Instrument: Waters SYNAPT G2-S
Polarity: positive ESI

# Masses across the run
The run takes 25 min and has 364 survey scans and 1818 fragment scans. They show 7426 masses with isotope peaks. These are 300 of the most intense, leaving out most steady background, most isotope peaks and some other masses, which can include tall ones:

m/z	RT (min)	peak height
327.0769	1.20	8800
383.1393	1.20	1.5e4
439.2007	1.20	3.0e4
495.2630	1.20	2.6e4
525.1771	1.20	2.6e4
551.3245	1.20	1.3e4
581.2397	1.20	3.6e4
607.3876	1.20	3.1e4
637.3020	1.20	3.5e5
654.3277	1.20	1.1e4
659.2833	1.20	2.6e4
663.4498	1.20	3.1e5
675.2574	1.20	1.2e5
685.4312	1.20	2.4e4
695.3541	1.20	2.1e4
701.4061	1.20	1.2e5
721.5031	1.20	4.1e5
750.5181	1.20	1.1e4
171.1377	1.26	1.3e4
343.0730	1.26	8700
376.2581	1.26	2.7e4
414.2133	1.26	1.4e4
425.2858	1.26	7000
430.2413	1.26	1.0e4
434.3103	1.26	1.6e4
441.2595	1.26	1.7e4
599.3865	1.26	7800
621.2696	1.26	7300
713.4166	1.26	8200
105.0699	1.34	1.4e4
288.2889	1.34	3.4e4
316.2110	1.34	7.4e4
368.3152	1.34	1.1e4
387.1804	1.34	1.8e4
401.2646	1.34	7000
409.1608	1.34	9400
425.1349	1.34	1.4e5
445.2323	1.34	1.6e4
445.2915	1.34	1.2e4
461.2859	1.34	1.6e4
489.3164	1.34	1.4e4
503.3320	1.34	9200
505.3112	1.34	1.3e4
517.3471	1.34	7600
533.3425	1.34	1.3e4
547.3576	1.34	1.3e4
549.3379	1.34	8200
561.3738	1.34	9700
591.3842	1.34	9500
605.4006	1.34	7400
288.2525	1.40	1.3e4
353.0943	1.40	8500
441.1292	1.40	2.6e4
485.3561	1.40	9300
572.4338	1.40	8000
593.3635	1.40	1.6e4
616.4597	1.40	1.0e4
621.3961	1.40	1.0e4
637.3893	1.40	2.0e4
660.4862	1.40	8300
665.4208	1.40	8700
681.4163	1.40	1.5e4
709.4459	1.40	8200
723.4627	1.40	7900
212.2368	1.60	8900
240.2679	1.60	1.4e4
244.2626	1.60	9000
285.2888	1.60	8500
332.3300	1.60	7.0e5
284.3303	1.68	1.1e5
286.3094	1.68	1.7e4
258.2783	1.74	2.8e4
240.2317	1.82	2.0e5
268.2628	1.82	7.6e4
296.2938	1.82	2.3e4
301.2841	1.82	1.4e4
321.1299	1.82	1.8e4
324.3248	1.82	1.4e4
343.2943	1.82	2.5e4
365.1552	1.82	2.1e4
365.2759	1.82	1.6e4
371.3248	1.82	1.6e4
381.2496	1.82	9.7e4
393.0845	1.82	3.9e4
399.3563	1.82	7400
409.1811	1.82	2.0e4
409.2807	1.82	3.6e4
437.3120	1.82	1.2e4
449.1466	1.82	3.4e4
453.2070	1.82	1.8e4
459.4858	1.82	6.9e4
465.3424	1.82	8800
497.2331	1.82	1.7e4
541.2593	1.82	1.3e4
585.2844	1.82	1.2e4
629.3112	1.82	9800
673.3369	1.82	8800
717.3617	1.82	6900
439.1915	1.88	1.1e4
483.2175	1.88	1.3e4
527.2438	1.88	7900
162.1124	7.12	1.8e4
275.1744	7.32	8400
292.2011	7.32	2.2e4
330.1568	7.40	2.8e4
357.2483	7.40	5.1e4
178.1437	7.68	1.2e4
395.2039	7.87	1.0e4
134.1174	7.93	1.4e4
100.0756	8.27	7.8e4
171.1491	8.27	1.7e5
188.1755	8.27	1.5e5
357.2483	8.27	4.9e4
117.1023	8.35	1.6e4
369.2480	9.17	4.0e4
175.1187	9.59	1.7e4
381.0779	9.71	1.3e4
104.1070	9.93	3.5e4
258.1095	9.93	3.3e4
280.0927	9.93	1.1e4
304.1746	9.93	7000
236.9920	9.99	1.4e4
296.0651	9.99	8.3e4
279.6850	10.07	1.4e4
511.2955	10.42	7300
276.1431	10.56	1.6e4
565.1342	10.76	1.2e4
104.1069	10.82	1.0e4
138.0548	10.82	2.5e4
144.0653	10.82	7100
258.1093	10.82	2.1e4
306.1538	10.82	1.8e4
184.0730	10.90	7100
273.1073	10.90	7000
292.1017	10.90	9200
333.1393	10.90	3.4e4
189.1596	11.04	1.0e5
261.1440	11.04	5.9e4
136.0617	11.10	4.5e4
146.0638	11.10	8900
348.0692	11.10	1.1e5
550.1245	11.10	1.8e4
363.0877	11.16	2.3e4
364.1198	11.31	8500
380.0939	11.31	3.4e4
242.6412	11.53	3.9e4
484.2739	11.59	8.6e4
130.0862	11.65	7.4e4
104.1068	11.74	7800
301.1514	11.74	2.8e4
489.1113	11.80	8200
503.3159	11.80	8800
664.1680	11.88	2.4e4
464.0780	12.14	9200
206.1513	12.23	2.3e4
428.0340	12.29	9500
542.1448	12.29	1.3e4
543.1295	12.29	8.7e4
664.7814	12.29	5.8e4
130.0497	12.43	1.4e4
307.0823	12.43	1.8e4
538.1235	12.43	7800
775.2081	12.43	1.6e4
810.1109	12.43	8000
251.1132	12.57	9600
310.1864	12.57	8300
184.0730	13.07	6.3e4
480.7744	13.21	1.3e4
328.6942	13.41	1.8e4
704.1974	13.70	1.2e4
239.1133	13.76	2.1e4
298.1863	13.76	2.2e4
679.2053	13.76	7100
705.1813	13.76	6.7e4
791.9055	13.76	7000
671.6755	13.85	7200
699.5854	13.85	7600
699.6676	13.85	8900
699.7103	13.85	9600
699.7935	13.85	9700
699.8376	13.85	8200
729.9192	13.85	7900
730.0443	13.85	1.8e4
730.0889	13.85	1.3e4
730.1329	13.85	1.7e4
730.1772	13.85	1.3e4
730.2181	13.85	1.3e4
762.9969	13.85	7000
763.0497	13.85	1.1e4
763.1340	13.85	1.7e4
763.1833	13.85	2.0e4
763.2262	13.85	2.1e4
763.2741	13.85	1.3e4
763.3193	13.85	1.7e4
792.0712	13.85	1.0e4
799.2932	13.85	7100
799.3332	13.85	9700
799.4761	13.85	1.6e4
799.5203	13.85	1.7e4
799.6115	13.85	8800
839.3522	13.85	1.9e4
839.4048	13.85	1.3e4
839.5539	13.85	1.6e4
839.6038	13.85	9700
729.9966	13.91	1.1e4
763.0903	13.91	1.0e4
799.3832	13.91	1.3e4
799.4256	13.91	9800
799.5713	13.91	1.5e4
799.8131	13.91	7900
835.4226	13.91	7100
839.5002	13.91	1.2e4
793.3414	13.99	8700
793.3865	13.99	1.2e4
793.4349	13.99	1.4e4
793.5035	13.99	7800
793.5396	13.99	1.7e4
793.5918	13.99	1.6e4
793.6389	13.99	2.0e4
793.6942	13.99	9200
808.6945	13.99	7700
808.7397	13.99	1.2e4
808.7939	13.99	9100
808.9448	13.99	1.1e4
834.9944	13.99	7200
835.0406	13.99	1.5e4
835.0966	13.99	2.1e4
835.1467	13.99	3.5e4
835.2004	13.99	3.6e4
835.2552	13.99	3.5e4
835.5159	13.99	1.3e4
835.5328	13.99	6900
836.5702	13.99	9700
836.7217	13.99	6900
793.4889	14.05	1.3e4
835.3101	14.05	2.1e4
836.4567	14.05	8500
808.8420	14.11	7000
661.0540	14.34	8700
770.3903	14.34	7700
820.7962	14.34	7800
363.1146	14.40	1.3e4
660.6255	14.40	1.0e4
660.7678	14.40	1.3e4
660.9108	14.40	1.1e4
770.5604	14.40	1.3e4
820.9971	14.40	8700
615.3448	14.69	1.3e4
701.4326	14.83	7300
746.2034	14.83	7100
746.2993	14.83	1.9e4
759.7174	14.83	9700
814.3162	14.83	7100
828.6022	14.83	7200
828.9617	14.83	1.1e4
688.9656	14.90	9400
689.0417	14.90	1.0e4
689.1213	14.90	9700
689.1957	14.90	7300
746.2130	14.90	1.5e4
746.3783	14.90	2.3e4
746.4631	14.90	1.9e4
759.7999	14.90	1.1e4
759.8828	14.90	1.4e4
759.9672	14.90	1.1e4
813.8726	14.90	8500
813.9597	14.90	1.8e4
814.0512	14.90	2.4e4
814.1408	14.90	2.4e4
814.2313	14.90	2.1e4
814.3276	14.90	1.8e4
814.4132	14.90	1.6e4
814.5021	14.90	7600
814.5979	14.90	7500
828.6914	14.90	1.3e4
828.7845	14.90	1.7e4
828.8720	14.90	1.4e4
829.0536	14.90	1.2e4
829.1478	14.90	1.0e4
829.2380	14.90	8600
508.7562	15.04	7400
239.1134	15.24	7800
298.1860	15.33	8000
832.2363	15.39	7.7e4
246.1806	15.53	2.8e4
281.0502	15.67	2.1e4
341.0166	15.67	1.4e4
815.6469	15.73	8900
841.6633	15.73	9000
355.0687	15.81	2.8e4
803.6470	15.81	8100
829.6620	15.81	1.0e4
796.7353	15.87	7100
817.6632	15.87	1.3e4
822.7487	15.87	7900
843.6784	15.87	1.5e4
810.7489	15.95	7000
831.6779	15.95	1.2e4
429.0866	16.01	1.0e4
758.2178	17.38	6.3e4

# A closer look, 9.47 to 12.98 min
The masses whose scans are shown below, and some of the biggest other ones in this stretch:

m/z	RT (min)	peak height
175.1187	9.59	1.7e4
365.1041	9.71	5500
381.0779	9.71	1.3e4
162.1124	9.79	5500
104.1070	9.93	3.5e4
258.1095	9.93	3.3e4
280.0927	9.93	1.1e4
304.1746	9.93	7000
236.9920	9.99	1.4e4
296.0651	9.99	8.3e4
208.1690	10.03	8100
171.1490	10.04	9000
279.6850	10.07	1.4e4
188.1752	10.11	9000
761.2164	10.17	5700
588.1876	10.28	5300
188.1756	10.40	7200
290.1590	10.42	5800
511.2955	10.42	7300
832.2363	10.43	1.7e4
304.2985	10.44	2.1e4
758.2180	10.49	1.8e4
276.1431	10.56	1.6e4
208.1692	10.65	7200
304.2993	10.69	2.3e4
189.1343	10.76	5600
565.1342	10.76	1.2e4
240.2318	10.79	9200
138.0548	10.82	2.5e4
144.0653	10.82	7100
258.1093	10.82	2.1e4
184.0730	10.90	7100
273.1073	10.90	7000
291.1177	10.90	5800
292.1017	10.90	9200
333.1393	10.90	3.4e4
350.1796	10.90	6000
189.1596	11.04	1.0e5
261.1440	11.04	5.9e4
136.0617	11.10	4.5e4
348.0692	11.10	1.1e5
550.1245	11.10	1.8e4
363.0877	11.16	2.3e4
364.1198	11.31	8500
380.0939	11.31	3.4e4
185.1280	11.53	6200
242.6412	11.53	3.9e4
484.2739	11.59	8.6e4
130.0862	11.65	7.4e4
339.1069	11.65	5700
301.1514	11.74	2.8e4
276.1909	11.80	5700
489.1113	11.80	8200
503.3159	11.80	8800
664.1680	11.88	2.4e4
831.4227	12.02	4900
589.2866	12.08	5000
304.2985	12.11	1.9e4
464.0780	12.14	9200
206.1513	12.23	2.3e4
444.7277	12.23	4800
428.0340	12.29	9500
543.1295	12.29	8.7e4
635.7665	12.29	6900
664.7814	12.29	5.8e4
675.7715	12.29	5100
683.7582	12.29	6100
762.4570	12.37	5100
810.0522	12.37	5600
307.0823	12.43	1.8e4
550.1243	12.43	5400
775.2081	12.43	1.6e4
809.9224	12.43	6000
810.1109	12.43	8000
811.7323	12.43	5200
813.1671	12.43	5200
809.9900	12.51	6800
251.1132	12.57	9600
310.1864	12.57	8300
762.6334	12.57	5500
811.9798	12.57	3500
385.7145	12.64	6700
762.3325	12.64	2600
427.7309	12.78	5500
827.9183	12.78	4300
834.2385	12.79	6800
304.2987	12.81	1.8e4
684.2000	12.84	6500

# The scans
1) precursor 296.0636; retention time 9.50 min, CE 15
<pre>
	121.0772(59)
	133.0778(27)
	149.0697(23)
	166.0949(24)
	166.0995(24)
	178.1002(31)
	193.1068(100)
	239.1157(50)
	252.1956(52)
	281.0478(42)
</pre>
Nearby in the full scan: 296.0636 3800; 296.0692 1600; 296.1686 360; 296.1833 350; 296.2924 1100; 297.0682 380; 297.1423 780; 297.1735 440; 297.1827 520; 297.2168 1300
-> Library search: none. No formula scored well. The spectrum may be mixed.

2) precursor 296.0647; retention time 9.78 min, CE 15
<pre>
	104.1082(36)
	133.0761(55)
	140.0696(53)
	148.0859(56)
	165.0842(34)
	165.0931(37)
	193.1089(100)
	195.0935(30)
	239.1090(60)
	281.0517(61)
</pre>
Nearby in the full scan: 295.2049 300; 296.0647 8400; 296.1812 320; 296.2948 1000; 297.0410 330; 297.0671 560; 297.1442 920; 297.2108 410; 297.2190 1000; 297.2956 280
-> Best ion formula, uncertain: C8H20KNO6P+. Another ion of the same compound would help confirm this. Some main peaks are unassigned, so the spectrum may be mixed.

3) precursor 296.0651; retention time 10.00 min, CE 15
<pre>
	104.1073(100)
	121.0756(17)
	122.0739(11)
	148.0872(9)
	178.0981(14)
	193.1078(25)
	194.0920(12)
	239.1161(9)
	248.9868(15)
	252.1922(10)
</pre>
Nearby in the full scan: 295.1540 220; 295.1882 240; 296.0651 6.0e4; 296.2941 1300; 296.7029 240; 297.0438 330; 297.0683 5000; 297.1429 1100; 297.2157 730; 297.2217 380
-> [M+K]+ of C8H20NO6P; a weak lead is Glycero-3-phosphocholine, C[N+](C)(C)CCOP(=O)([O-])OCC(O)CO or something close to it. Another ion of the same compound would help confirm this. Confidence 0.62.
Peaks: m/z 104.1073 C5H14NO+ (C3H6KO5P lost)

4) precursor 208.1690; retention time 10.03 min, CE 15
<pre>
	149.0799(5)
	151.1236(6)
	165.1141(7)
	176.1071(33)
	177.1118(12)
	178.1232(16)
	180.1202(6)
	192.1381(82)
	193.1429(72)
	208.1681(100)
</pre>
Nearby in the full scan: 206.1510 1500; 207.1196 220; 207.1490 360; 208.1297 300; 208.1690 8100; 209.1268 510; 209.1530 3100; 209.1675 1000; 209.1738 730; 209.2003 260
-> Best ion formula, uncertain: C13H22NO+. This scan alone may not settle the call.

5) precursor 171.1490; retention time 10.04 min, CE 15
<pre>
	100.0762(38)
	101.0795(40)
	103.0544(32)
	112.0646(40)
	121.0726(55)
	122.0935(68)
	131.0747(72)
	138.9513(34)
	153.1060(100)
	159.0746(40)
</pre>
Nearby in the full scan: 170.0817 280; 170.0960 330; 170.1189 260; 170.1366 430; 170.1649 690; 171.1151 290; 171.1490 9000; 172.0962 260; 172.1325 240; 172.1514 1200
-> Best ion formula, uncertain: C9H19N2O+. This scan alone may not settle the call. Some main peaks are unassigned, so the spectrum may be mixed.

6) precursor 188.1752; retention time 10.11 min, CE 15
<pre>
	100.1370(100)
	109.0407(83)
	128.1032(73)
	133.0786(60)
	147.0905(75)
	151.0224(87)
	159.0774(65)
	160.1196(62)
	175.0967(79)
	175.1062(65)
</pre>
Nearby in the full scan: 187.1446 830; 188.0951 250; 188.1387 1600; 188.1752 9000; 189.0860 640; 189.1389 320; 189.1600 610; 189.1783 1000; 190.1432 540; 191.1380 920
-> Best ion formula, uncertain: C9H22N3O+. Another ion of the same compound would help confirm this. Some main peaks are unassigned, so the spectrum may be mixed.

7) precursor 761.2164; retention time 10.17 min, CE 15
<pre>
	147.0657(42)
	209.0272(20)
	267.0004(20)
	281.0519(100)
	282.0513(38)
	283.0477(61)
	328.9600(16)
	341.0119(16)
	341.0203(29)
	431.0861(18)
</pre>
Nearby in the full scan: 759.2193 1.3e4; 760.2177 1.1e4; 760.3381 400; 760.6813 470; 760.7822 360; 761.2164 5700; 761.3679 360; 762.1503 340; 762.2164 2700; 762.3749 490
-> Reads as siloxane background ion. This scan alone may not settle the call. Confidence 0.93. The spectrum may be mixed.

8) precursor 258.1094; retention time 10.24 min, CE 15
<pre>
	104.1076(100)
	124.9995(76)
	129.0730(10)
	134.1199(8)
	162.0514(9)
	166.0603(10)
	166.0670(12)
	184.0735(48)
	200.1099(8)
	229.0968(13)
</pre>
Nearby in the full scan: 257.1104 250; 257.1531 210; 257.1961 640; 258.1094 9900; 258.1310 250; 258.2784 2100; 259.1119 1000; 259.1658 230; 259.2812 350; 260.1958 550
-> This mass peaks at the same time as that of scan 3, and together they fit one molecule, C8H20NO6P, as [M+K]+ there and [M+H]+ here. So this ion is probably C8H21NO6P+.
Peaks: m/z 184.0735 C5H15NO4P+ (C3H6O2 lost); m/z 124.9995 C2H6O4P+ (C6H15NO2 lost); m/z 104.1076 C5H14NO+ (C3H7O5P lost)

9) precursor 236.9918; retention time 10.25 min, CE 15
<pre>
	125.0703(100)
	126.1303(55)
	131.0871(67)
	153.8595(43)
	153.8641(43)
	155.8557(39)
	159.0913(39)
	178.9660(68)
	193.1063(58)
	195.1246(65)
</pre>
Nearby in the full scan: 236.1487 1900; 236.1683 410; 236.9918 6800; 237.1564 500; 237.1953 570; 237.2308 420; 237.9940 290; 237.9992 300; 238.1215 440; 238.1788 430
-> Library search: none. No formula scored well.

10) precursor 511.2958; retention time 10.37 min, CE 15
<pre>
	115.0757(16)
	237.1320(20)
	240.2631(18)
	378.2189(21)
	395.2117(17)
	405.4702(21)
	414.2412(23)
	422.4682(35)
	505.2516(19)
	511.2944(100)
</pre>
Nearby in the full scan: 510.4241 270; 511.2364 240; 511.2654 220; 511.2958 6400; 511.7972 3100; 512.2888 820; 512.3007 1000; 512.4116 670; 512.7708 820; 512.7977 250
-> Reads as multiply charged ion. Another ion of the same compound would help confirm this. Confidence 0.90. The spectrum may be mixed.

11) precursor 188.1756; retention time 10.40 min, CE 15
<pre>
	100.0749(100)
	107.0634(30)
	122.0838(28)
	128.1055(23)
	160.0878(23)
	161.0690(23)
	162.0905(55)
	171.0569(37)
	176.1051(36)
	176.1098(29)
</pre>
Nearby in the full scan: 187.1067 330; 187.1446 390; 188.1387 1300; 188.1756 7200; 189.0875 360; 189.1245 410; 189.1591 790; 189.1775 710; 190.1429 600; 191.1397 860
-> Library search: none. No formula scored well.

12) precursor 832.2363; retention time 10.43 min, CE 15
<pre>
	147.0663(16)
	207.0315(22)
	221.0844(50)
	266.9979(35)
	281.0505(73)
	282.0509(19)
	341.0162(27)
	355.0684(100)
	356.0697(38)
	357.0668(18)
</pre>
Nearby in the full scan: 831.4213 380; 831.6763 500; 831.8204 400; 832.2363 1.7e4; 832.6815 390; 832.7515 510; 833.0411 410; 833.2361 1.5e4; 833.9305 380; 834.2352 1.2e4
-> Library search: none. No formula scored well. Fragments with one fitting formula: 147.0663 C7H7N4+.

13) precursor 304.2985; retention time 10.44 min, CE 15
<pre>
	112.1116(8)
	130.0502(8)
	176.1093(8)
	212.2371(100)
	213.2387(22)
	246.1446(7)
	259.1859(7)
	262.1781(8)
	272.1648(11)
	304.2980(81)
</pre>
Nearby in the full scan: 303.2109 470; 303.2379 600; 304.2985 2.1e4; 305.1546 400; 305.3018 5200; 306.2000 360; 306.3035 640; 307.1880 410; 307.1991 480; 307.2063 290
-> [M]+ of C21H38N; a weak lead is Benzododecinium, CCCCCCCCCCCC[N+](C)(C)Cc1ccccc1 or something close to it. Confidence 0.56. Likely class: Benzene and substituted derivatives.
Peaks: m/z 304.2980 C21H38N+ (precursor); m/z 212.2371 C14H30N+ (C7H8 lost); m/z 112.1116 C7H14N+ (C14H24 lost)

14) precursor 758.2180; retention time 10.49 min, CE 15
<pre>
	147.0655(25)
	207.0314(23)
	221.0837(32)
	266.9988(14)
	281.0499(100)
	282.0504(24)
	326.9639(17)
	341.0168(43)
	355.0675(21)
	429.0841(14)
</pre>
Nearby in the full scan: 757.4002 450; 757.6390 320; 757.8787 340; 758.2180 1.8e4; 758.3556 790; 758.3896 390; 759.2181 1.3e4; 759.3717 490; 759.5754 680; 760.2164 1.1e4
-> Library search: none. No formula scored well. Fragments with one fitting formula: 147.0655 C6H11O4+.

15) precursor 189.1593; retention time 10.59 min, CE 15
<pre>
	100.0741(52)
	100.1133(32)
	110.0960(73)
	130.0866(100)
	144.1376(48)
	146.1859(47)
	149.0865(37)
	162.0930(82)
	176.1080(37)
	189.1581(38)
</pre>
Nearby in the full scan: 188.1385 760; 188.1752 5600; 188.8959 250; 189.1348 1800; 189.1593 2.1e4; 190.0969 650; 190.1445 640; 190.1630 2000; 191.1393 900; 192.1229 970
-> Best ion formula, uncertain: C9H21N2O2+. Some main peaks are unassigned, so the spectrum may be mixed.

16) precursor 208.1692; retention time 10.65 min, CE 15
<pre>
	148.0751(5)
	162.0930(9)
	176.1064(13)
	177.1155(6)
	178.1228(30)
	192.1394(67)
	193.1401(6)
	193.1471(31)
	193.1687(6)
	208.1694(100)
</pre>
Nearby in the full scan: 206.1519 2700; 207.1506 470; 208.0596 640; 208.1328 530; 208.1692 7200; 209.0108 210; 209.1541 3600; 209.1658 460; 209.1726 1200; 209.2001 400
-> Best ion formula, uncertain: C13H22NO+. This scan alone may not settle the call.

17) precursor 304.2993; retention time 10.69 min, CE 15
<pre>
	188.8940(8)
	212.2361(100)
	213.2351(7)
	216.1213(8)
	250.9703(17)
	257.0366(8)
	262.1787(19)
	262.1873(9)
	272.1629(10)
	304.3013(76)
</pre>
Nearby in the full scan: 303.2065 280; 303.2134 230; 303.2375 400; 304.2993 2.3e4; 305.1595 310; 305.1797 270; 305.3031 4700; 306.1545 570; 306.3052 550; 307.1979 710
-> Ion formula C21H38N+; adduct and structure open.

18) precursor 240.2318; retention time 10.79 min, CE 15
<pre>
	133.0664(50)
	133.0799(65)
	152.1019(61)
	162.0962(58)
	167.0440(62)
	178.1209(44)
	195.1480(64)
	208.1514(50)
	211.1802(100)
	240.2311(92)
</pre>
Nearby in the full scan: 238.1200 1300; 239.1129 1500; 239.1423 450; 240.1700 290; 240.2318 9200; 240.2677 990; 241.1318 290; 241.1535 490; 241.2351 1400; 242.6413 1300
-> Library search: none. No formula scored well.

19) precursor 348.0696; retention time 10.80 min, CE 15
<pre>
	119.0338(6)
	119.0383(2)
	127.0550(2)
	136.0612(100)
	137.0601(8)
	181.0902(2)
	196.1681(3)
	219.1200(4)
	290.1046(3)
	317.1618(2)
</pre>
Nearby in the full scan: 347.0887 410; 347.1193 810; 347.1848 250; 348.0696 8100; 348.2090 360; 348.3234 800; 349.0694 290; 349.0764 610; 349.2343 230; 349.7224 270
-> Likely formula C10H14N5O7P ([M+H]+, ion C10H15N5O7P+). Confidence 0.79.
Peaks: m/z 119.0338 C4H7O4+

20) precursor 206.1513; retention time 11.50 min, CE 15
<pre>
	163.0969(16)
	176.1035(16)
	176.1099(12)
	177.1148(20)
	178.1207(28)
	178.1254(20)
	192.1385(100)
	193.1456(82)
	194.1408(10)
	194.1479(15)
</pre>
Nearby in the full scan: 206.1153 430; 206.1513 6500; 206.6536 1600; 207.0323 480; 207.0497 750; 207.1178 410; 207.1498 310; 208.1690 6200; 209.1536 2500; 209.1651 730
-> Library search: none. No formula scored well. Mass differences fit C2H4 to 178.1207.

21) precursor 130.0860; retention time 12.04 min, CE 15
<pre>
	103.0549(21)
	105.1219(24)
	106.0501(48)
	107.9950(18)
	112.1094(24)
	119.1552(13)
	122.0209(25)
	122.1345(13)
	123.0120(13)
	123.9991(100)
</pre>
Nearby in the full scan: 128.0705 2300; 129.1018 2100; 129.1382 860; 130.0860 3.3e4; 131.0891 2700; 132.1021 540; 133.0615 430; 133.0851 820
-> Best ion formula, uncertain: C6H12NO2+. Some main peaks are unassigned, so the spectrum may be mixed.

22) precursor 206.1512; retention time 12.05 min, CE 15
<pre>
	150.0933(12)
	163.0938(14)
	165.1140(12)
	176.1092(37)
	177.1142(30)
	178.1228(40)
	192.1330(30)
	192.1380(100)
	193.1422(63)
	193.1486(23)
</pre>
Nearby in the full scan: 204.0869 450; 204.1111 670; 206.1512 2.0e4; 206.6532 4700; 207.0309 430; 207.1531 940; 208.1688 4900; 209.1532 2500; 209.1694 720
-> Reads as multiply charged ion. Another ion of the same compound would help confirm this. Confidence 0.90.

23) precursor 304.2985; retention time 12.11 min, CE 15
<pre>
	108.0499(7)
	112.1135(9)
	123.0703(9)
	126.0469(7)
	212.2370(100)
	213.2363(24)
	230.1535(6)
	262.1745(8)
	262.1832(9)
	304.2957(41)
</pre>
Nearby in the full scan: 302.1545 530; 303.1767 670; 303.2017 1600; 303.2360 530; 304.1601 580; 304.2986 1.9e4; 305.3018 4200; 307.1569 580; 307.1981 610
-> [M]+ of C21H38N; a weak lead is Benzododecinium, CCCCCCCCCCCC[N+](C)(C)Cc1ccccc1 or something close to it. Confidence 0.56.
Peaks: m/z 212.2370 C14H30N+ (C7H8 lost)

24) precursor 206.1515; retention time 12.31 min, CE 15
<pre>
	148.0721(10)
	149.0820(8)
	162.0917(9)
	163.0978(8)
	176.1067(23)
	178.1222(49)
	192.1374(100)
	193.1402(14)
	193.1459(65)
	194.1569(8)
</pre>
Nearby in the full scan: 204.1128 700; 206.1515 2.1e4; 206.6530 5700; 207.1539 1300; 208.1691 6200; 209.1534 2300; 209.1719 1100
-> Reads as multiply charged ion. Another ion of the same compound would help confirm this. Confidence 0.90.

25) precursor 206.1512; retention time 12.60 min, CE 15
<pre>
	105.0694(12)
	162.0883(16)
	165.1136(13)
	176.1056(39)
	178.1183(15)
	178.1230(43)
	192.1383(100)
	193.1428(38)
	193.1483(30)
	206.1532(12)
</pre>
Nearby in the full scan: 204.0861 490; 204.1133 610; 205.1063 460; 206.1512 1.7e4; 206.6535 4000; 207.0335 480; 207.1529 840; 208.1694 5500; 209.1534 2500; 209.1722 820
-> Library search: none. No formula scored well. Fragments with one fitting formula: 165.1136 C8H13N4+.

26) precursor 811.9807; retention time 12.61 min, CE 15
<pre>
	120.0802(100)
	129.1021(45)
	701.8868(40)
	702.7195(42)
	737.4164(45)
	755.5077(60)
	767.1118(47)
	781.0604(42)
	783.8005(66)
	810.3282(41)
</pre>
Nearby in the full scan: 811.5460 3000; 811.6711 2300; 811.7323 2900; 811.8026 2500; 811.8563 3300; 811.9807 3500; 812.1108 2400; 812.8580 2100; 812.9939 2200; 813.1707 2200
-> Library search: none. No formula scored well. Fragments with one fitting formula: 129.1021 C6H13N2O+, 120.0802 C8H10N+. The spectrum may be mixed.

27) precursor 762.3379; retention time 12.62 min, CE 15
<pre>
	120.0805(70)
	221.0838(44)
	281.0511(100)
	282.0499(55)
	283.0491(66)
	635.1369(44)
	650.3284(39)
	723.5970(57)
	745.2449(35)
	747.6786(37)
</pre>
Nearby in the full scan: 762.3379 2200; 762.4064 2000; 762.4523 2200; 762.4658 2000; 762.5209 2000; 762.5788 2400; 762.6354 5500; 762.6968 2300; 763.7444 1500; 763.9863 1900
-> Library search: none. No formula scored well. Fragments with one fitting formula: 120.0805 C8H10N+. The spectrum may be mixed.

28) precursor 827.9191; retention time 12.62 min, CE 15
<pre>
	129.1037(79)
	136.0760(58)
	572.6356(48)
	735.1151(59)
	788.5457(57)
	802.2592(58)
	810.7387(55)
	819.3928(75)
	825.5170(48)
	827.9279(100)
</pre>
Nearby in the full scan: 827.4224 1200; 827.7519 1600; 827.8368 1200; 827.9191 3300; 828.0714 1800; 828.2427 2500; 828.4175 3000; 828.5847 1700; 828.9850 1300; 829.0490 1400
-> Reads as multiply charged ion. Another ion of the same compound would help confirm this. Confidence 0.90. The spectrum may be mixed.

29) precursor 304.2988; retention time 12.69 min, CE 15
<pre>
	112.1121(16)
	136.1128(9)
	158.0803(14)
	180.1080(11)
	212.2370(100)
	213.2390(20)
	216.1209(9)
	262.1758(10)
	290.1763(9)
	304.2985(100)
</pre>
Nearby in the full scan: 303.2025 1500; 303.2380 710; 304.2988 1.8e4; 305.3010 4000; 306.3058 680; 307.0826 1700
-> [M]+ of C21H38N; a weak lead is Benzododecinium, CCCCCCCCCCCC[N+](C)(C)Cc1ccccc1 or something close to it. Confidence 0.56.
Peaks: m/z 304.2985 C21H38N+ (precursor); m/z 212.2370 C14H30N+ (C7H8 lost); m/z 136.1128 C9H14N+ (C12H24 lost); m/z 112.1121 C7H14N+ (C14H24 lost)

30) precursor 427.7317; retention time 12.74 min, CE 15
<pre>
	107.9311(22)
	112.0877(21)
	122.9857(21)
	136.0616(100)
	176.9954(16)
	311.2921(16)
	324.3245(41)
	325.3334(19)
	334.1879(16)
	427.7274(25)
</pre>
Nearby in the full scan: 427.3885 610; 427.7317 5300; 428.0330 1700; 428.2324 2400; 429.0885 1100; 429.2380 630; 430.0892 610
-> Reads as multiply charged ion. Another ion of the same compound would help confirm this. Confidence 0.90. The spectrum may be mixed.

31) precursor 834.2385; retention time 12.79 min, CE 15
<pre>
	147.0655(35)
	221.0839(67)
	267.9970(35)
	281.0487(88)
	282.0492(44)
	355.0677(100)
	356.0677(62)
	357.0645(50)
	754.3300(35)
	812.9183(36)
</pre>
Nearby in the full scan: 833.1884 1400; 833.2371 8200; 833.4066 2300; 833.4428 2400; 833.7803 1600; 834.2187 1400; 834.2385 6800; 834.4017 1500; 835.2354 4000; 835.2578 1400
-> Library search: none. No formula scored well. Fragments with one fitting formula: 147.0655 C6H11O4+. The spectrum may be mixed.

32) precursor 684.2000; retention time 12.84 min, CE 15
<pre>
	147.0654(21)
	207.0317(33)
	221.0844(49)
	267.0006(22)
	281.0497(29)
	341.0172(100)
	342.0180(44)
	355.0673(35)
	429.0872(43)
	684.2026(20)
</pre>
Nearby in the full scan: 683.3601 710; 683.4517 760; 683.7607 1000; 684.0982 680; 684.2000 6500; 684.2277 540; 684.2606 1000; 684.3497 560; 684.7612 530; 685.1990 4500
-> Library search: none. No formula scored well. Fragments with one fitting formula: 147.0654 C6H11O4+. The spectrum may be mixed.

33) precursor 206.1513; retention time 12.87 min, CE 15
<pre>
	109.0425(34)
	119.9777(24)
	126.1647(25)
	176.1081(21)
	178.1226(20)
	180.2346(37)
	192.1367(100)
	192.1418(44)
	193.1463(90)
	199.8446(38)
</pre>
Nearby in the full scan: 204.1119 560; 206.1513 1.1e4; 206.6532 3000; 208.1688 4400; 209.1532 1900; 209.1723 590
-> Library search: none. No formula scored well.

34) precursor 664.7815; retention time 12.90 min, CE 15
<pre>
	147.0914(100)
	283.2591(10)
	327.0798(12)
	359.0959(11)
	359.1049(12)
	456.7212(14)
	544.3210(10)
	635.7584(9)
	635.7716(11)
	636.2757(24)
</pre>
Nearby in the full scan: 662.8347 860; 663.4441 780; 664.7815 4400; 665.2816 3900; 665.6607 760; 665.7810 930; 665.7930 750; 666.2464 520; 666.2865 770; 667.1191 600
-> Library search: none. No formula scored well. Fragments with one fitting formula: 147.0914 C9H11N2+. The spectrum may be mixed.

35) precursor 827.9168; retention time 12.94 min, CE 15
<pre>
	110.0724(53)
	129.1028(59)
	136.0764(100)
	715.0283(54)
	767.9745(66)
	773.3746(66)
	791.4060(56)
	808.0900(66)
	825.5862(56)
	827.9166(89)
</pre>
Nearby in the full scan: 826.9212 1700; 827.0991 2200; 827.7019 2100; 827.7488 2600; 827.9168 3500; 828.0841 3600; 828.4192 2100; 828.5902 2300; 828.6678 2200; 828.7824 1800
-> Reads as multiply charged ion. Another ion of the same compound would help confirm this. Confidence 0.90. The spectrum may be mixed.

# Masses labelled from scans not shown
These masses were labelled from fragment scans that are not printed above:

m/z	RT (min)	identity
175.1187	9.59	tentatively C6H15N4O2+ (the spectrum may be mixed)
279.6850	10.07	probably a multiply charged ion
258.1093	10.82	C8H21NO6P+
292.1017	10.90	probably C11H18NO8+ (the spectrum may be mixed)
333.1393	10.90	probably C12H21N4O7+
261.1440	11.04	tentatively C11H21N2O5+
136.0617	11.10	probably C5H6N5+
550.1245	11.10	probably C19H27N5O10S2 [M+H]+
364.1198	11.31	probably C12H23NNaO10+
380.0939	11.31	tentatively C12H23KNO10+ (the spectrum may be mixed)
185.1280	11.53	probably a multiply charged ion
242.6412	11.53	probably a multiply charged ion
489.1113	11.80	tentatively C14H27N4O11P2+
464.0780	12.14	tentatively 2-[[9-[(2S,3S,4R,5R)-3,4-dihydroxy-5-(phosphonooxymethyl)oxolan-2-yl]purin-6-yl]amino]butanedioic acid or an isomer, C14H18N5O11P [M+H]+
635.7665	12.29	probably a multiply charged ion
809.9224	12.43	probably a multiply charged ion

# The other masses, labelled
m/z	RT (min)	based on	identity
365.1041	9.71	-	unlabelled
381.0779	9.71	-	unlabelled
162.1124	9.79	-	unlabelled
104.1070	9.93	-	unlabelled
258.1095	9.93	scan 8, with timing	probably [M+H]+ of the molecule that gives 296.0651 (tentatively Glycero-3-phosphocholine or an isomer)
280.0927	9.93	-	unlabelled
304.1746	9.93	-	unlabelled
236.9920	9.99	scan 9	unlabelled
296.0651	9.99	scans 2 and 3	tentatively Glycero-3-phosphocholine or an isomer, C8H20NO6P [M+K]+
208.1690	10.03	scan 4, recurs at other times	tentatively C13H22NO+ (perhaps background, or a peak's tail)
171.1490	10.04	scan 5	tentatively C9H19N2O+ (the spectrum may be mixed)
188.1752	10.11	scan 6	tentatively C9H22N3O+ (the spectrum may be mixed)
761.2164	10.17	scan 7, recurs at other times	probably a siloxane background ion (perhaps background, or a peak's tail)
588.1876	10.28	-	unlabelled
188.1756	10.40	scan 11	unlabelled
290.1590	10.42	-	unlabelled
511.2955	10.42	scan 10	probably a multiply charged ion
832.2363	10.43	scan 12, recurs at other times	unlabelled (perhaps background, or a peak's tail)
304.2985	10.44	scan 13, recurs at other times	tentatively Benzododecinium or an isomer, C21H38N [M]+, usually a lab contaminant (perhaps background, or a peak's tail)
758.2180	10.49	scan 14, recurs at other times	unlabelled (perhaps background, or a peak's tail)
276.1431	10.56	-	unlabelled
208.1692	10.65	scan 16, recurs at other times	tentatively C13H22NO+ (perhaps background, or a peak's tail)
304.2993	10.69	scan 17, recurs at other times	probably C21H38N+ (perhaps background, or a peak's tail)
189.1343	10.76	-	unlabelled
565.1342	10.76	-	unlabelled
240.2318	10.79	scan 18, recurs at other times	unlabelled (perhaps background, or a peak's tail)
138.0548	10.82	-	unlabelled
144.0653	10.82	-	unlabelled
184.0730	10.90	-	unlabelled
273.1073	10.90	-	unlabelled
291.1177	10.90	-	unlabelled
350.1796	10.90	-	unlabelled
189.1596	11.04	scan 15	tentatively C9H21N2O2+ (the spectrum may be mixed)
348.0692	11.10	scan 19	probably C10H14N5O7P [M+H]+
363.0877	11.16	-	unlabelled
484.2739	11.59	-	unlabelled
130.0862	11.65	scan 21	tentatively C6H12NO2+ (the spectrum may be mixed)
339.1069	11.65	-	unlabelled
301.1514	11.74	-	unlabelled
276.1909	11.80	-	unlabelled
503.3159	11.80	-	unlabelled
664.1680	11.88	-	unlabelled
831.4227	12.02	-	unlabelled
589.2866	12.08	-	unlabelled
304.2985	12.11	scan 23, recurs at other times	tentatively Benzododecinium or an isomer, C21H38N [M]+, usually a lab contaminant (perhaps background, or a peak's tail)
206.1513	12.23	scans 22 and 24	probably a multiply charged ion
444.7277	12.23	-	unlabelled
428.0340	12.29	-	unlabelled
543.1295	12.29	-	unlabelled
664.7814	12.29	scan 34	unlabelled
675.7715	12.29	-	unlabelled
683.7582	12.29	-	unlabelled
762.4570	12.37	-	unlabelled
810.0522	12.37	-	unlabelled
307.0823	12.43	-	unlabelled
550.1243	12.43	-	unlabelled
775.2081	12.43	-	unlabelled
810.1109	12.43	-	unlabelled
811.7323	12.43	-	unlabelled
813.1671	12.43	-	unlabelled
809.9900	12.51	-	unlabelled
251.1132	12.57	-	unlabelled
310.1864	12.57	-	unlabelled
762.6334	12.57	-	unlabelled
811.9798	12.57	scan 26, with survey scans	probably an isotope peak of 809.9900
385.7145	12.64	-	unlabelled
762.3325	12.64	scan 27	unlabelled
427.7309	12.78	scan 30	probably a multiply charged ion
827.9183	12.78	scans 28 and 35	probably a multiply charged ion
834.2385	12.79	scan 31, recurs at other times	unlabelled (perhaps background, or a peak's tail)
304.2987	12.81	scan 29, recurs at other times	tentatively Benzododecinium or an isomer, C21H38N [M]+, usually a lab contaminant (perhaps background, or a peak's tail)
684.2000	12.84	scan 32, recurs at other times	unlabelled (perhaps background, or a peak's tail)

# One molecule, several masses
- At 9.99 min, 2 masses probably come from one molecule, tentatively Glycero-3-phosphocholine or an isomer (C8H20NO6P): 296.0651 [M+K]+ and 258.1095 [M+H]+.